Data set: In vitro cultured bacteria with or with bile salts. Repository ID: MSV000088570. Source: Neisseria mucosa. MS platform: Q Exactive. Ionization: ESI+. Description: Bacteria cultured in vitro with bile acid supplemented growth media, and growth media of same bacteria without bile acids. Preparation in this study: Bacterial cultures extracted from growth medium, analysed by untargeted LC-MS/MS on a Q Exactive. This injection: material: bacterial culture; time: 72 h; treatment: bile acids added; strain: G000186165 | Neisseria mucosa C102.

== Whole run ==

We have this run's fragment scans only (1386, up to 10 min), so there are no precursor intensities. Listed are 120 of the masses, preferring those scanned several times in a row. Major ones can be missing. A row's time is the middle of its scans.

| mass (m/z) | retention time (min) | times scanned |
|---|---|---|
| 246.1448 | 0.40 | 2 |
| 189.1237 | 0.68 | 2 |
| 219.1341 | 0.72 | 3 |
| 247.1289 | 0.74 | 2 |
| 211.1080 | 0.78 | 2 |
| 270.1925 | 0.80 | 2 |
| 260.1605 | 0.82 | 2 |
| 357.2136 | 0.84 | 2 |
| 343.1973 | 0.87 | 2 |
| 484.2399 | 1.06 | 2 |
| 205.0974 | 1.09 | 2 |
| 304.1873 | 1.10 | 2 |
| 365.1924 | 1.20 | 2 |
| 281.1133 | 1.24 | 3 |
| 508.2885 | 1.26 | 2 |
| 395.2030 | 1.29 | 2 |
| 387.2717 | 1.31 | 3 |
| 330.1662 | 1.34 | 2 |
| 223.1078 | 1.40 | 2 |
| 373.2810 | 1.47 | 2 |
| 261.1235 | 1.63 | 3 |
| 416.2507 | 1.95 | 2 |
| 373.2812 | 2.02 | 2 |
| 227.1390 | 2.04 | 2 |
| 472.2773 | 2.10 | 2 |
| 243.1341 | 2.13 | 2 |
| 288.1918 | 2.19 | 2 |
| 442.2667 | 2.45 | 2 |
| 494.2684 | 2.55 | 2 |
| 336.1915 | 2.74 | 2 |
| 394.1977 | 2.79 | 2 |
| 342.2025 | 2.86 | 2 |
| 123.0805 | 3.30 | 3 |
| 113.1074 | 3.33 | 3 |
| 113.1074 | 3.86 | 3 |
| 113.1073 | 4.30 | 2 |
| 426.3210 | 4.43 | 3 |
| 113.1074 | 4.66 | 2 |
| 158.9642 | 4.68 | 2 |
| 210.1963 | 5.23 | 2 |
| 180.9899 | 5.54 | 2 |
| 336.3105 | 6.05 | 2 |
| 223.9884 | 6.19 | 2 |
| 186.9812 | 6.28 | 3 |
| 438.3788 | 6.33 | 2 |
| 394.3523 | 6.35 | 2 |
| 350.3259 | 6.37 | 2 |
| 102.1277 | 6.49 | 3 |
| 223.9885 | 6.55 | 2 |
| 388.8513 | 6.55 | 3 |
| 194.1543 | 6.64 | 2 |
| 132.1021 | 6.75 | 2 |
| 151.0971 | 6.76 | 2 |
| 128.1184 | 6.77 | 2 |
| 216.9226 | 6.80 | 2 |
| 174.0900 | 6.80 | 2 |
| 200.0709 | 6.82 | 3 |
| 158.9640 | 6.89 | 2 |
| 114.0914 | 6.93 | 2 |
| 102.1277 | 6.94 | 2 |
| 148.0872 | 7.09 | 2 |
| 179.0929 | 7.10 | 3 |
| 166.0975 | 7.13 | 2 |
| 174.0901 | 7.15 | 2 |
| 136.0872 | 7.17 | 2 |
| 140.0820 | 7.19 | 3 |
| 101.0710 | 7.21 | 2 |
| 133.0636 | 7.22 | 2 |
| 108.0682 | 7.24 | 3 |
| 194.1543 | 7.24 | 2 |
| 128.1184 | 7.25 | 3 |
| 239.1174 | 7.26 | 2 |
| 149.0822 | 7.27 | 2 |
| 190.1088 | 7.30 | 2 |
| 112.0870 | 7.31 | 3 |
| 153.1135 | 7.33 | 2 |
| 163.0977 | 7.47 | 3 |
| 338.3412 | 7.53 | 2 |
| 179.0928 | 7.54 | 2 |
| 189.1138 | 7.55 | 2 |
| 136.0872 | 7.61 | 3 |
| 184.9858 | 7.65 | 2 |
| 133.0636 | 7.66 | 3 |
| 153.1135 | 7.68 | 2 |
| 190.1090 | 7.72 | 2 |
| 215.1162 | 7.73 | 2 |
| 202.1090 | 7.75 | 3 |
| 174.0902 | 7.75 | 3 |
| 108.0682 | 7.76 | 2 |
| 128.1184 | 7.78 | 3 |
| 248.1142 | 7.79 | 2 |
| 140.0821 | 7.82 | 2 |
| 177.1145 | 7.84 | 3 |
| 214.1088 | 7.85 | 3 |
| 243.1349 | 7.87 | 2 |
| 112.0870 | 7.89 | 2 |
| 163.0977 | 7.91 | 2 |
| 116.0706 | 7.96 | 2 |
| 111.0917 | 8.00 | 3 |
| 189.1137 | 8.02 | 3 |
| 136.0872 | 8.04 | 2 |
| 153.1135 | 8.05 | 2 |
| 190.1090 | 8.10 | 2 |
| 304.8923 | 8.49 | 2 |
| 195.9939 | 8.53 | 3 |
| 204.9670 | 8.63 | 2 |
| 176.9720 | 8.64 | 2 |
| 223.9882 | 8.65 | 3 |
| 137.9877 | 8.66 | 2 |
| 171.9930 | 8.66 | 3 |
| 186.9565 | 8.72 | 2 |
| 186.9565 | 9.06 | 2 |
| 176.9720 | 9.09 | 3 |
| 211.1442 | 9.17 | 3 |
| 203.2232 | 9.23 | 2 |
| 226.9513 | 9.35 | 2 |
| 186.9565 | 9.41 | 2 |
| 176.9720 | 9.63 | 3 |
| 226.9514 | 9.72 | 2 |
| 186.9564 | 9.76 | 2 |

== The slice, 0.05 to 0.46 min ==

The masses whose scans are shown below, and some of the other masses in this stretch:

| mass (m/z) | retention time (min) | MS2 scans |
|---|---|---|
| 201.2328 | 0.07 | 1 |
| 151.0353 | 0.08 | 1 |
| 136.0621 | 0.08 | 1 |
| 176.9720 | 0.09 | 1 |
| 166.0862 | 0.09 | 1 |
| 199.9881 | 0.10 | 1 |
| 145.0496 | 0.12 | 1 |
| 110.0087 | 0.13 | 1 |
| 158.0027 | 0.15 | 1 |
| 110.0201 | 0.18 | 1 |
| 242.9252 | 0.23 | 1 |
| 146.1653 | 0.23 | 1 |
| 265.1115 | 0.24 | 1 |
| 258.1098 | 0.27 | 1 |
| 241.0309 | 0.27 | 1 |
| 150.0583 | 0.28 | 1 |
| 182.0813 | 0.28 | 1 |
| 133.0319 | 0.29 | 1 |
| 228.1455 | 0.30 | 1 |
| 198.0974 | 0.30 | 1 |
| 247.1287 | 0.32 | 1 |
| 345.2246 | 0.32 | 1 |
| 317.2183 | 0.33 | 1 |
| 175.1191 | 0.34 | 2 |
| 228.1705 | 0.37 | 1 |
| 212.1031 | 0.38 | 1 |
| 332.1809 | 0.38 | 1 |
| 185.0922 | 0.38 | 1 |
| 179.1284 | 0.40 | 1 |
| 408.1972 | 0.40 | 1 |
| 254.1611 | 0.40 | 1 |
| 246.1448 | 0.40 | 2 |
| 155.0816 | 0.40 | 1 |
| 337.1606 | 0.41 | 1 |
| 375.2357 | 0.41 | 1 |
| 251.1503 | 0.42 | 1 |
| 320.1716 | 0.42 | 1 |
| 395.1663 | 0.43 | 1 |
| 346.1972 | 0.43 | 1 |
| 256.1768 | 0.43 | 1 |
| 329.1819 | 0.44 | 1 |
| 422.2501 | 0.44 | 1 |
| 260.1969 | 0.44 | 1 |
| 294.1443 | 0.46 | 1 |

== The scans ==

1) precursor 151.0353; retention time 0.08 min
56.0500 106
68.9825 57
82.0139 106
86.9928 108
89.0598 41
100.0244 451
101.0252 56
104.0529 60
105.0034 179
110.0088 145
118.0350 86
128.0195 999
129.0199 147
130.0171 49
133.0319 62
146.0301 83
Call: Reads as magnesium adduct ion (MgC5H7N2O2+).

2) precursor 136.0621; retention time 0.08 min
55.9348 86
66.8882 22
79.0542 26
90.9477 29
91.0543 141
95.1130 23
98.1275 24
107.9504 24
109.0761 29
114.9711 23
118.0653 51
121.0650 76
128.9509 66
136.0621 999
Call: Best ion formula, uncertain: C5H6N5+.

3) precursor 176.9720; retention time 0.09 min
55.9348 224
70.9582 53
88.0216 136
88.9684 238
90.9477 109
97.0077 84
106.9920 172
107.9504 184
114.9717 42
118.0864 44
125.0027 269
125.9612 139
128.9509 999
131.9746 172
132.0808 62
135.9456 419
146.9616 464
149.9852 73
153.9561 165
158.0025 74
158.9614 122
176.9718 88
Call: Likely inorganic or metal-containing ion.

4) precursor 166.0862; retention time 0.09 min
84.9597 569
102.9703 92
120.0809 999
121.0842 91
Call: Tentatively Phenylalanine, NC(Cc1ccccc1)C(=O)O (C9H11NO2, [M+H]+).
Peak assignments: 120.0809: C8H10N+ loss of CH2O2
Possible structures for C9H11NO2 [M+H]+ (probability): Phenylalanine, NC(Cc1ccccc1)C(=O)O, p=0.50; other, p=0.50

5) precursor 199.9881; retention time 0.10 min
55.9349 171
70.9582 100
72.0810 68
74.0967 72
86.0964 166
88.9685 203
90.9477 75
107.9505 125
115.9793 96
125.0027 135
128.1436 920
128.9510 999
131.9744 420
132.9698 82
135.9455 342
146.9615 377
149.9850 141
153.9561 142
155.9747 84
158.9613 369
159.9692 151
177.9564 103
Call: Likely inorganic or metal-containing ion.

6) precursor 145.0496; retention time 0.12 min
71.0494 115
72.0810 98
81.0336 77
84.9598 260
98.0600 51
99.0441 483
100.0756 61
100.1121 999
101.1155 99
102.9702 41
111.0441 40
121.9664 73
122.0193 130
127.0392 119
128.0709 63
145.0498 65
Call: The ion is C6H9O4+. A better scan would help confirm this. Much of the strong signal is not assigned to this ion.

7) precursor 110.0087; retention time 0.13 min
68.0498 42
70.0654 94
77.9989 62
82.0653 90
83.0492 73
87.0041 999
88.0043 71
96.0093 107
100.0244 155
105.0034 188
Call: Reads as magnesium adduct ion (MgC3H4NO2+).

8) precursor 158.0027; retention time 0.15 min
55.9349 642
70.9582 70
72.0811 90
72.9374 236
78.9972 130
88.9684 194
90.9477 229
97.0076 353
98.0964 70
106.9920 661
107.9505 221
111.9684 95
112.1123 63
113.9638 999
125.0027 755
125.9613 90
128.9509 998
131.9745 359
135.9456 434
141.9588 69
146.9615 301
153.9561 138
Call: Likely inorganic or metal-containing ion.

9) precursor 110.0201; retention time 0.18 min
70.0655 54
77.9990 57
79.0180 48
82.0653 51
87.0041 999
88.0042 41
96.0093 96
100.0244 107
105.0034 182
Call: Likely inorganic or metal-containing ion.

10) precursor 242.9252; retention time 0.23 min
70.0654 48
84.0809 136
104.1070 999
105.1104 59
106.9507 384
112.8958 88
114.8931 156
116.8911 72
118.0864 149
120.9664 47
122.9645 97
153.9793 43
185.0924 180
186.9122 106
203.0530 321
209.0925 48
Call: Likely inorganic or metal-containing ion. A better scan would help confirm this.

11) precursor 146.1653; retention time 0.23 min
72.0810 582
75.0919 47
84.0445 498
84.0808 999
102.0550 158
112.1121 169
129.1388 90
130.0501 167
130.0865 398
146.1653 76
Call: The ion is C7H20N3+. Much of the strong signal is not assigned to this ion.

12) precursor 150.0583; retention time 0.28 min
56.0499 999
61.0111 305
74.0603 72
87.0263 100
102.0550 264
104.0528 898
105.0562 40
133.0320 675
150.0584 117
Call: Methionine, C5H11NO2S, [M+H]+, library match (level 2). SMILES CSCCC(N)C(=O)O Isomers are not excluded. (Organic acids and derivatives > Carboxylic acids and derivatives).
Peak assignments: 56.0499: C3H6N+ loss of C2H6O2S; 61.0111: C2H5S+ loss of C3H7NO2; 74.0603: C3H8NO+ loss of C2H4OS; 87.0263: C4H7S+ loss of CH5NO2; 102.0550: C4H8NO2+ loss of CH4S; 104.0528: C4H10NS+ loss of CH2O2; 133.0320: C5H9O2S+ loss of NH3; 150.0584: C5H12NO2S+ precursor

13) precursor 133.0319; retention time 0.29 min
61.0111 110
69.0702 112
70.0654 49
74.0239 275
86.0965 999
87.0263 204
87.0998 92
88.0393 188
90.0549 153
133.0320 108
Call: Comes out with scan 12, and together they fit one molecule, C5H11NO2S, as [M+H]+ there and [M+H-NH3]+ here. Going by this scan only: Precursor loses CH2O2 to 87.0263. Small ions: 69.0702 C5H9+. No confident formula. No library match.

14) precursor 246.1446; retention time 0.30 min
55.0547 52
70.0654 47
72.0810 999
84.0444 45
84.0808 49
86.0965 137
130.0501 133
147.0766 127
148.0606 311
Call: [M+H]+ of C10H19N3O4; a weak lead is H-Val-Gln-OH, CC(C)C(N)C(=O)NC(CCC(N)=O)C(=O)O or something close to it. Class: Carboxylic acids and derivatives.
Peak assignments: 55.0547: C4H7+; 70.0654: C4H8N+; 72.0810: C4H10N+; 84.0444: C4H6NO+; 84.0808: C5H10N+; 86.0965: C5H12N+; 130.0501: C5H8NO3+; 147.0766: C5H11N2O3+ loss of C5H9NO; 148.0606: C5H10NO4+ loss of C5H10N2

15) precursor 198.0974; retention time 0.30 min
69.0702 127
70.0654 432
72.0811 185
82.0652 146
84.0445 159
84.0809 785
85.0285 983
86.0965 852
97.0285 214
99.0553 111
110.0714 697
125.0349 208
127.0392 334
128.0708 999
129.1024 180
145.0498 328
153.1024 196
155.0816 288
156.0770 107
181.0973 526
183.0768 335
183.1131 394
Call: Best ion formula, uncertain: C6H16NO6+. A better scan would help confirm this.
Peak assignments: 69.0702: C5H9+; 70.0654: C4H8N+; 72.0811: C4H10N+; 82.0652: C5H8N+; 84.0445: C4H6NO+; 84.0809: C5H10N+; 85.0285: C4H5O2+; 86.0965: C5H12N+; 97.0285: C5H5O2+; 127.0392: C6H7O3+; 145.0498: C6H9O4+ loss of 2 H2O + NH3

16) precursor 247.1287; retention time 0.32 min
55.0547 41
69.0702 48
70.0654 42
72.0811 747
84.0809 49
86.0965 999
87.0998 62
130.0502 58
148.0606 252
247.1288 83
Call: [M+H]+ of C10H18N2O5; probably Val-Glu, CC(C)C(N)C(=O)NC(CCC(=O)O)C(=O)O or a near isomer. Class: Carboxylic acids and derivatives.
Peak assignments: 55.0547: C4H7+; 69.0702: C5H9+; 70.0654: C4H8N+; 72.0811: C4H10N+; 84.0809: C5H10N+; 86.0965: C5H12N+; 130.0502: C5H8NO3+; 148.0606: C5H10NO4+ loss of C5H9NO; 247.1288: C10H19N2O5+ precursor

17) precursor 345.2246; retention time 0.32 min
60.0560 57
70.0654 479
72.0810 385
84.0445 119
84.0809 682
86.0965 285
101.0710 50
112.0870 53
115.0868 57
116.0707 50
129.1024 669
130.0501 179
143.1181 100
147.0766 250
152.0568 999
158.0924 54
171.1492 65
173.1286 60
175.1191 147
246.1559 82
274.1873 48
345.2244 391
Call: C14H29N6O4+; most likely C14H28N6O4 as [M+H]+. No structure assigned. A better scan would help confirm this.
Peak assignments: 70.0654: C4H8N+; 72.0810: C4H10N+; 84.0445: C4H6NO+; 84.0809: C5H10N+; 86.0965: C5H12N+; 101.0710: C4H9N2O+; 112.0870: C5H10N3+; 115.0868: C5H11N2O+; 116.0707: C5H10NO2+; 129.1024: C6H13N2O+; 130.0501: C5H8NO3+; 143.1181: C7H15N2O+; 147.0766: C5H11N2O3+; 152.0568: C5H6N5O+; 158.0924: C6H12N3O2+; 171.1492: C9H19N2O+; 173.1286: C8H17N2O2+; 175.1191: C6H15N4O2+; 246.1559: C9H20N5O3+ loss of C5H9NO; 274.1873: C11H24N5O3+ loss of C3H5NO; 345.2244: C14H29N6O4+ precursor

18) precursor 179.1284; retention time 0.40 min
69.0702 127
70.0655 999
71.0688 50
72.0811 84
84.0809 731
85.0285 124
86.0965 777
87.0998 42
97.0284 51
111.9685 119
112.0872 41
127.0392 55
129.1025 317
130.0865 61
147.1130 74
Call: Small ions: 147.1130 C6H15N2O2+, 86.0965 C5H12N+, 84.0809 C5H10N+, 72.0811 C4H10N+, 70.0655 C4H8N+. Commonly read as 86.0965 (leucine or isoleucine immonium), 84.0809 (lysine or pipecolate immonium), 70.0655 (proline immonium), though other structures fit. Formula candidates: C9H15N4+, score 0.22. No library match.

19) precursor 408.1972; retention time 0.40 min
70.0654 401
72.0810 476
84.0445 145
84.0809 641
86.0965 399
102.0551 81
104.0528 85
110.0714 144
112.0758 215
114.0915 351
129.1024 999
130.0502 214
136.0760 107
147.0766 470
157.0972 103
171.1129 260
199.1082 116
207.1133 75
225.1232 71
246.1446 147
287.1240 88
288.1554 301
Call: Best ion formula, uncertain: C16H30N3O9+. A better scan would help confirm this.
Peak assignments: 70.0654: C4H8N+; 72.0810: C4H10N+; 84.0445: C4H6NO+; 84.0809: C5H10N+; 86.0965: C5H12N+; 102.0551: C4H8NO2+; 110.0714: C5H8N3+; 112.0758: C6H10NO+; 114.0915: C6H12NO+; 129.1024: C6H13N2O+; 130.0502: C5H8NO3+; 136.0760: C8H10NO+; 147.0766: C5H11N2O3+; 157.0972: C7H13N2O2+; 171.1129: C8H15N2O2+; 199.1082: C9H15N2O3+; 207.1133: C11H15N2O2+; 225.1232: C11H17N2O3+; 246.1446: C10H20N3O4+; 287.1240: C12H19N2O6+; 288.1554: C12H22N3O5+

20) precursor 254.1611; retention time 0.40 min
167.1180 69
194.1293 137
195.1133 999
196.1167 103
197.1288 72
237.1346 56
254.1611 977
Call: [M+H]+ of C11H19N5O2; a weak lead is Verpacamide A, NC(N)=NCCCC1NC(=O)C2CCCN2C1=O or something close to it. Class: Carboxylic acids and derivatives.
Peak assignments: 167.1180: C9H15N2O+ loss of C2H5N3O; 194.1293: C10H16N3O+ loss of CH4N2O; 195.1133: C10H15N2O2+ loss of CH5N3; 197.1288: C10H17N2O2+ loss of CH3N3; 237.1346: C11H17N4O2+ loss of NH3; 254.1611: C11H20N5O2+ precursor

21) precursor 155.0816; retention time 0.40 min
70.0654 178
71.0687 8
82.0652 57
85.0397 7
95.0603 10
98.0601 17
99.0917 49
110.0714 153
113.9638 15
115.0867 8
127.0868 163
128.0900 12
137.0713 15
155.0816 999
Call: [M+H]+ of C7H10N2O2; probably Cyclo-prolylglycine, O=C1NCC(=O)N2CCCC12 or a near isomer. Class: Carboxylic acids and derivatives.
Peak assignments: 70.0654: C4H8N+ loss of C3H3NO2; 82.0652: C5H8N+ loss of C2H3NO2; 85.0397: C3H5N2O+ loss of C4H6O; 95.0603: C5H7N2+ loss of C2H4O2; 98.0601: C5H8NO+ loss of C2H3NO; 99.0917: C5H11N2+ loss of C2O2; 127.0868: C6H11N2O+ loss of CO; 137.0713: C7H9N2O+ loss of H2O; 155.0816: C7H11N2O2+ precursor

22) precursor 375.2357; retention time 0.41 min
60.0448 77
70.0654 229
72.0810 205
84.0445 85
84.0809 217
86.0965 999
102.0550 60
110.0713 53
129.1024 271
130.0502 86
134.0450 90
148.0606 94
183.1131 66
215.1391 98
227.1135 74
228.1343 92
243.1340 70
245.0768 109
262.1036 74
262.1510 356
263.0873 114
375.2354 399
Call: Small ions: 130.0502 C5H8NO3+, 129.1024 C6H13N2O+, 110.0713 C5H8N3+, 102.0550 C4H8NO2+, 86.0965 C5H12N+, 84.0809 C5H10N+, 84.0445 C4H6NO+, 72.0810 C4H10N+, 70.0654 C4H8N+, 60.0448 C2H6NO+. Commonly read as 86.0965 (leucine or isoleucine immonium), 84.0809 (lysine or pipecolate immonium), 70.0654 (proline immonium), though other structures fit. Formula candidates: C15H31N6O5+, score 0.43. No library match. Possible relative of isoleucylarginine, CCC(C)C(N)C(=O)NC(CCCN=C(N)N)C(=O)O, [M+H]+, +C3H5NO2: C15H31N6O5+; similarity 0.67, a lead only.

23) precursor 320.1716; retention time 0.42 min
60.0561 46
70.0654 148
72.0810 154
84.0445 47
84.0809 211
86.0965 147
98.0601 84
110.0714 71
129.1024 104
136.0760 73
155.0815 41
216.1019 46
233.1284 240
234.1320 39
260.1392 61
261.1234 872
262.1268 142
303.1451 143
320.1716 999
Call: [M+H]+ of C15H21N5O3; probably N=C(N)NCCCC1NC(=O)C(Cc2ccc(O)cc2)NC1=O or a near isomer.
Peak assignments: 70.0654: C4H8N+; 72.0810: C4H10N+; 84.0445: C4H6NO+; 84.0809: C5H10N+; 86.0965: C5H12N+; 98.0601: C5H8NO+; 110.0714: C5H8N3+; 129.1024: C6H13N2O+; 136.0760: C8H10NO+; 155.0815: C7H11N2O2+; 216.1019: C13H14NO2+; 233.1284: C13H17N2O2+ loss of C2H5N3O; 260.1392: C14H18N3O2+ loss of CH4N2O; 261.1234: C14H17N2O3+ loss of CH5N3; 303.1451: C15H19N4O3+ loss of NH3; 320.1716: C15H22N5O3+ precursor

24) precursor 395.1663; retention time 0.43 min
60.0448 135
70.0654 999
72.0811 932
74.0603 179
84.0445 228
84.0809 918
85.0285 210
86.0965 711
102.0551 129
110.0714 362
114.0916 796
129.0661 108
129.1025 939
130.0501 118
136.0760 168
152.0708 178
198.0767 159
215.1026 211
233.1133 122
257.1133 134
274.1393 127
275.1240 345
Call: Best ion formula, uncertain: C15H27N2O10+.
Peak assignments: 60.0448: C2H6NO+; 70.0654: C4H8N+; 72.0811: C4H10N+; 74.0603: C3H8NO+; 84.0445: C4H6NO+; 84.0809: C5H10N+; 85.0285: C4H5O2+; 86.0965: C5H12N+; 102.0551: C4H8NO2+; 114.0916: C6H12NO+; 129.0661: C5H9N2O2+; 129.1025: C6H13N2O+; 130.0501: C5H8NO3+; 136.0760: C8H10NO+; 152.0708: C8H10NO2+; 198.0767: C9H12NO4+; 215.1026: C9H15N2O4+; 233.1133: C9H17N2O5+; 257.1133: C11H17N2O5+; 275.1240: C11H19N2O6+
Possible structures for C15H26N2O10 [M+H]+ (probability): CC(C)C(NCC1(O)OCC(O)C(O)C1O)C(=O)NC(CC(=O)O)C(=O)O, p=0.20; CC(C)C(NC(=O)C(N)CC(=O)OC1OC(CO)C(O)C(O)C1O)C(=O)O (in silico), p=0.04; other, p=0.76

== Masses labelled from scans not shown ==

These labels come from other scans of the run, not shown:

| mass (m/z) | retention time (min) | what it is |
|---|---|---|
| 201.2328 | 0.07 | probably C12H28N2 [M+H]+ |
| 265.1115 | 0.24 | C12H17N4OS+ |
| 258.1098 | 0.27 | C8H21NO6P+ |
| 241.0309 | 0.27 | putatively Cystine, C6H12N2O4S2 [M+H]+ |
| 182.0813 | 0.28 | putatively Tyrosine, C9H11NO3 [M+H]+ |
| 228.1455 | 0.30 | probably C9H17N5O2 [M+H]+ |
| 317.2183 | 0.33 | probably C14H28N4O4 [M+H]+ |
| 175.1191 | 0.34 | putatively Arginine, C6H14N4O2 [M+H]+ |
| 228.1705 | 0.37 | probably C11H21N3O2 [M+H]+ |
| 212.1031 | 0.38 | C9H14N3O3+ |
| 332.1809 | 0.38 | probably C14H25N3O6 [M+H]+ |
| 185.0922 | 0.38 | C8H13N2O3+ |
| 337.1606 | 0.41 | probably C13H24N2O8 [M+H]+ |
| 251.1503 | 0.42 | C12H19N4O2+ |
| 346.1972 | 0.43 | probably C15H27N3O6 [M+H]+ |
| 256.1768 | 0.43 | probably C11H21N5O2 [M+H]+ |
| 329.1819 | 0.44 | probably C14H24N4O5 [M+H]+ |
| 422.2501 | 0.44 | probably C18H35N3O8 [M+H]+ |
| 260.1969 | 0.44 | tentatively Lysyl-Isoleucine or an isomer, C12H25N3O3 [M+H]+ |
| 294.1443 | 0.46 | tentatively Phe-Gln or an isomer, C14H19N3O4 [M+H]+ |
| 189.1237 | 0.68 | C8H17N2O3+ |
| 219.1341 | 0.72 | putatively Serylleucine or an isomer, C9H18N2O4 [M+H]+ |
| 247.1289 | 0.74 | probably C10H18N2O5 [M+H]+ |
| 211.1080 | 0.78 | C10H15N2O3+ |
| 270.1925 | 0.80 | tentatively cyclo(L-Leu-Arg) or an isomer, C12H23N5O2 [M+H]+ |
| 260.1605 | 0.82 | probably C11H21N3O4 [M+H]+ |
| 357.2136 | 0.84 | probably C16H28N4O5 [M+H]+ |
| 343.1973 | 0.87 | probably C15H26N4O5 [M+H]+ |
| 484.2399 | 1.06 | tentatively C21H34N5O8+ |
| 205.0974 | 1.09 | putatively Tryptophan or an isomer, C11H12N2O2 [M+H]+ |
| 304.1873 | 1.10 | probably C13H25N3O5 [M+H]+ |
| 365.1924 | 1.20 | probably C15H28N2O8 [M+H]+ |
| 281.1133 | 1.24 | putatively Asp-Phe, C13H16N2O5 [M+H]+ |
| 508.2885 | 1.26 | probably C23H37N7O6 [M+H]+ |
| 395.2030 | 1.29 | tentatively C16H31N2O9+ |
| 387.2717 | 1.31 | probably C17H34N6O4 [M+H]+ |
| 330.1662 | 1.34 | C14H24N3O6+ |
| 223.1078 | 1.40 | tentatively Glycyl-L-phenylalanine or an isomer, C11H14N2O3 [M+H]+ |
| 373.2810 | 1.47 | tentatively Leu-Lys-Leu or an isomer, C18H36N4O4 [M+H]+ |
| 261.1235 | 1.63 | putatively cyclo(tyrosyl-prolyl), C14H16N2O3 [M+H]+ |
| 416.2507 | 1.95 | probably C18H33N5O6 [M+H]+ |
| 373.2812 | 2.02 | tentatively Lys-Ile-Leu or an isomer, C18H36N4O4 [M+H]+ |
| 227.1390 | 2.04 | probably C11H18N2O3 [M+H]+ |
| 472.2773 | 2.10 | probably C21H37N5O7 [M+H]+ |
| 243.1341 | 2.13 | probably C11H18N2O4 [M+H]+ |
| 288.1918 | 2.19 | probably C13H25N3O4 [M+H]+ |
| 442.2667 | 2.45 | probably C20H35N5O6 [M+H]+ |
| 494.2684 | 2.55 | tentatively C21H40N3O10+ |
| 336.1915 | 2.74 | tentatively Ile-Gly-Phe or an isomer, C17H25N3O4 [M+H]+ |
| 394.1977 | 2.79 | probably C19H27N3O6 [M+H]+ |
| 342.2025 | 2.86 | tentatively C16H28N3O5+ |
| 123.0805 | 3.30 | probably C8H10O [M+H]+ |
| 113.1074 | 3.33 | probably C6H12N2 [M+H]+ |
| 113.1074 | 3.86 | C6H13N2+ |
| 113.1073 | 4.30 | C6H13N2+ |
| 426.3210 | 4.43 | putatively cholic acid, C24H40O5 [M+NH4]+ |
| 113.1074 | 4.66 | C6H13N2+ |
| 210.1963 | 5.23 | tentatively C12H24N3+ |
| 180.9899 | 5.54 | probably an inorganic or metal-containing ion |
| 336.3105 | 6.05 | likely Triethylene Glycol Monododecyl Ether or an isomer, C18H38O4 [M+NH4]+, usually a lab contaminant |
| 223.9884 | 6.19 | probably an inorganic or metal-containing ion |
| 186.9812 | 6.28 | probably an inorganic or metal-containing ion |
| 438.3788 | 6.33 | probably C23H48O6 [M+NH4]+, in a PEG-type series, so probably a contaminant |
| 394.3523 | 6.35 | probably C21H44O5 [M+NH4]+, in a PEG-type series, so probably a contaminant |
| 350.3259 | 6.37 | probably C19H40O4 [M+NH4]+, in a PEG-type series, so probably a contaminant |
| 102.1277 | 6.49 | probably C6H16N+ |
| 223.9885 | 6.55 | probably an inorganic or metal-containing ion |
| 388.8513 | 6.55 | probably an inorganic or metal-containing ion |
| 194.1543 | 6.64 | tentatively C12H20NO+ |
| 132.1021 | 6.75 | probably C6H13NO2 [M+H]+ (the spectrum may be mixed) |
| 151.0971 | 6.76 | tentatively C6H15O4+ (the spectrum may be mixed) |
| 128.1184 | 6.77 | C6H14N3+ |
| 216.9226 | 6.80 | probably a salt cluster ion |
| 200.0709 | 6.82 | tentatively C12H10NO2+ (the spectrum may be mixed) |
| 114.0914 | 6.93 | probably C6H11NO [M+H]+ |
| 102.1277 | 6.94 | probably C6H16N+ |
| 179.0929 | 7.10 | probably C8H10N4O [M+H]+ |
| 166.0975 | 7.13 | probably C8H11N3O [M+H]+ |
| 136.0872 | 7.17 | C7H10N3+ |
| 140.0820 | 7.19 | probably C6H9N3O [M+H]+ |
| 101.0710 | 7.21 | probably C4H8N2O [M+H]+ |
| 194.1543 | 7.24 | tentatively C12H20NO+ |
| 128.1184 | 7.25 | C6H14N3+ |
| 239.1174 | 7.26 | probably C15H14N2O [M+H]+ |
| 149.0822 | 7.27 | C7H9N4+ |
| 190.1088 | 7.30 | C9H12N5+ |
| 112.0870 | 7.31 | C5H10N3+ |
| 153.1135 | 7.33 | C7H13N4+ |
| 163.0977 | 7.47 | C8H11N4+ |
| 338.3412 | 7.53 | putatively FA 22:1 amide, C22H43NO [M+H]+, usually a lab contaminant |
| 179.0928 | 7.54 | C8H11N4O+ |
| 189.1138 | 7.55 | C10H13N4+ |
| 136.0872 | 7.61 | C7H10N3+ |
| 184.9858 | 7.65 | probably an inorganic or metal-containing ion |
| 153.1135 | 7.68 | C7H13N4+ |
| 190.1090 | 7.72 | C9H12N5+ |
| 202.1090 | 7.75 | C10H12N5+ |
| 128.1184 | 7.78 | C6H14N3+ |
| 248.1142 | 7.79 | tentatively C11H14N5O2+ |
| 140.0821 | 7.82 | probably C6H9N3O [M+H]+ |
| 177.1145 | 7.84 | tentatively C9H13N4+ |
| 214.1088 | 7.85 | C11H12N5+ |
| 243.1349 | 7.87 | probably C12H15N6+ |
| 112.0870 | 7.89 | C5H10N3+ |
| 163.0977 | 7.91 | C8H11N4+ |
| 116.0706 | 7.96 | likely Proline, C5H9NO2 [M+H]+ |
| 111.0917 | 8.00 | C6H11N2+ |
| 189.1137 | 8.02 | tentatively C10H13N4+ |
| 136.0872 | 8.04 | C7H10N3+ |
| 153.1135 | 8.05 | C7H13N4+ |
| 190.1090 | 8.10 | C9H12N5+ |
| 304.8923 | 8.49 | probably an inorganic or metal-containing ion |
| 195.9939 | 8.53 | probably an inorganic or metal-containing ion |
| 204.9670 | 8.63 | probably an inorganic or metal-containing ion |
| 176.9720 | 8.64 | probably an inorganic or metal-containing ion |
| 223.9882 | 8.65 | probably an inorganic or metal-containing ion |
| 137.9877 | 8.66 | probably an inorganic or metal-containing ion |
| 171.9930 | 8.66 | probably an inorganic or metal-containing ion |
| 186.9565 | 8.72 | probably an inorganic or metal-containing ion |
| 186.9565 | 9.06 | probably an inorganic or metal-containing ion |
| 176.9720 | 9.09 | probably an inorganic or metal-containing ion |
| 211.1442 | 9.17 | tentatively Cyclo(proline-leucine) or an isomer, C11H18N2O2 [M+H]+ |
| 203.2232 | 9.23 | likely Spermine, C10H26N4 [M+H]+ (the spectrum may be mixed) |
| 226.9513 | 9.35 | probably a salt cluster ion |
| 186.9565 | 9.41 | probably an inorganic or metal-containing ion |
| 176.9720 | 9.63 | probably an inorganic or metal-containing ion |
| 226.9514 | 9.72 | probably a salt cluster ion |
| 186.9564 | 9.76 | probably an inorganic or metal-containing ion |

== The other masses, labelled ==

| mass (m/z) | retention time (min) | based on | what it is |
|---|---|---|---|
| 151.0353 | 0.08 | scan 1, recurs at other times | probably a magnesium adduct ion (perhaps background, or a peak's tail) |
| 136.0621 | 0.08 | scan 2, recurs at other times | tentatively C5H6N5+ (perhaps background, or a peak's tail) |
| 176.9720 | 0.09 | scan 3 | probably an inorganic or metal-containing ion |
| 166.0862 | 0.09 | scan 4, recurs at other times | tentatively Phenylalanine, C9H11NO2 [M+H]+ (perhaps background, or a peak's tail) |
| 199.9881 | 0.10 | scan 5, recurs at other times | probably an inorganic or metal-containing ion (perhaps background, or a peak's tail) |
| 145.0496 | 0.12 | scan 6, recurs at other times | probably C6H9O4+ (the spectrum may be mixed) (perhaps background, or a peak's tail) |
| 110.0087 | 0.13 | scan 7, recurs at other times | probably a magnesium adduct ion (perhaps background, or a peak's tail) |
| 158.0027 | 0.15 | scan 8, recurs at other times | probably an inorganic or metal-containing ion (perhaps background, or a peak's tail) |
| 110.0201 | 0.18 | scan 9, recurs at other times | probably an inorganic or metal-containing ion (perhaps background, or a peak's tail) |
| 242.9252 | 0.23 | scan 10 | probably an inorganic or metal-containing ion |
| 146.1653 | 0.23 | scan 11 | probably C7H20N3+ (the spectrum may be mixed) |
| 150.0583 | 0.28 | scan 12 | putatively Methionine, C5H11NO2S [M+H]+ |
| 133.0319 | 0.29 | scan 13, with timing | probably [M+H-NH3]+ of the molecule that gives 150.0583 (putatively Methionine) |
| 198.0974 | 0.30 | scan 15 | tentatively C6H16NO6+ |
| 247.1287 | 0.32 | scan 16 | likely Val-Glu or an isomer, C10H18N2O5 [M+H]+ |
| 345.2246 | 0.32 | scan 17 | probably C14H28N6O4 [M+H]+ |
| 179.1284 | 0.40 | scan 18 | unknown |
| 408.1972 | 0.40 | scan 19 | tentatively C16H30N3O9+ |
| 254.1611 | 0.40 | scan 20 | tentatively Verpacamide A or an isomer, C11H19N5O2 [M+H]+ |
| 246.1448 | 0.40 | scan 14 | tentatively H-Val-Gln-OH or an isomer, C10H19N3O4 [M+H]+ |
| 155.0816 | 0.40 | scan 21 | likely Cyclo-prolylglycine or an isomer, C7H10N2O2 [M+H]+ |
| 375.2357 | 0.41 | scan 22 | unknown |
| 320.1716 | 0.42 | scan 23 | likely N=C(N)NCCCC1NC(=O)C(Cc2ccc(O)cc2)NC1=O or an isomer, C15H21N5O3 [M+H]+ |
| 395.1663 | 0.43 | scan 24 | tentatively C15H27N2O10+ |
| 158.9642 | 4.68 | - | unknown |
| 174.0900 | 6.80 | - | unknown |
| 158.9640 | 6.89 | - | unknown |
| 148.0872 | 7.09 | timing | probably [M+H-H2O]+ of the molecule that gives 166.0975 (C8H11N3O) |
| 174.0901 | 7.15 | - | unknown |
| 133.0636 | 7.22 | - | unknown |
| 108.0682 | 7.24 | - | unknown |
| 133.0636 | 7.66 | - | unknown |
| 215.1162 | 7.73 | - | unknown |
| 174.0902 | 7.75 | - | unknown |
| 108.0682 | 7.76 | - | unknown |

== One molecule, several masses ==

- At 0.28 min, 2 masses probably come from one molecule, putatively Methionine (C5H11NO2S): 150.0583 [M+H]+ and 133.0319 [M+H-NH3]+.
- At 7.13 min, 2 masses probably come from one molecule, C8H11N3O: 166.0975 [M+H]+ and 148.0872 [M+H-H2O]+.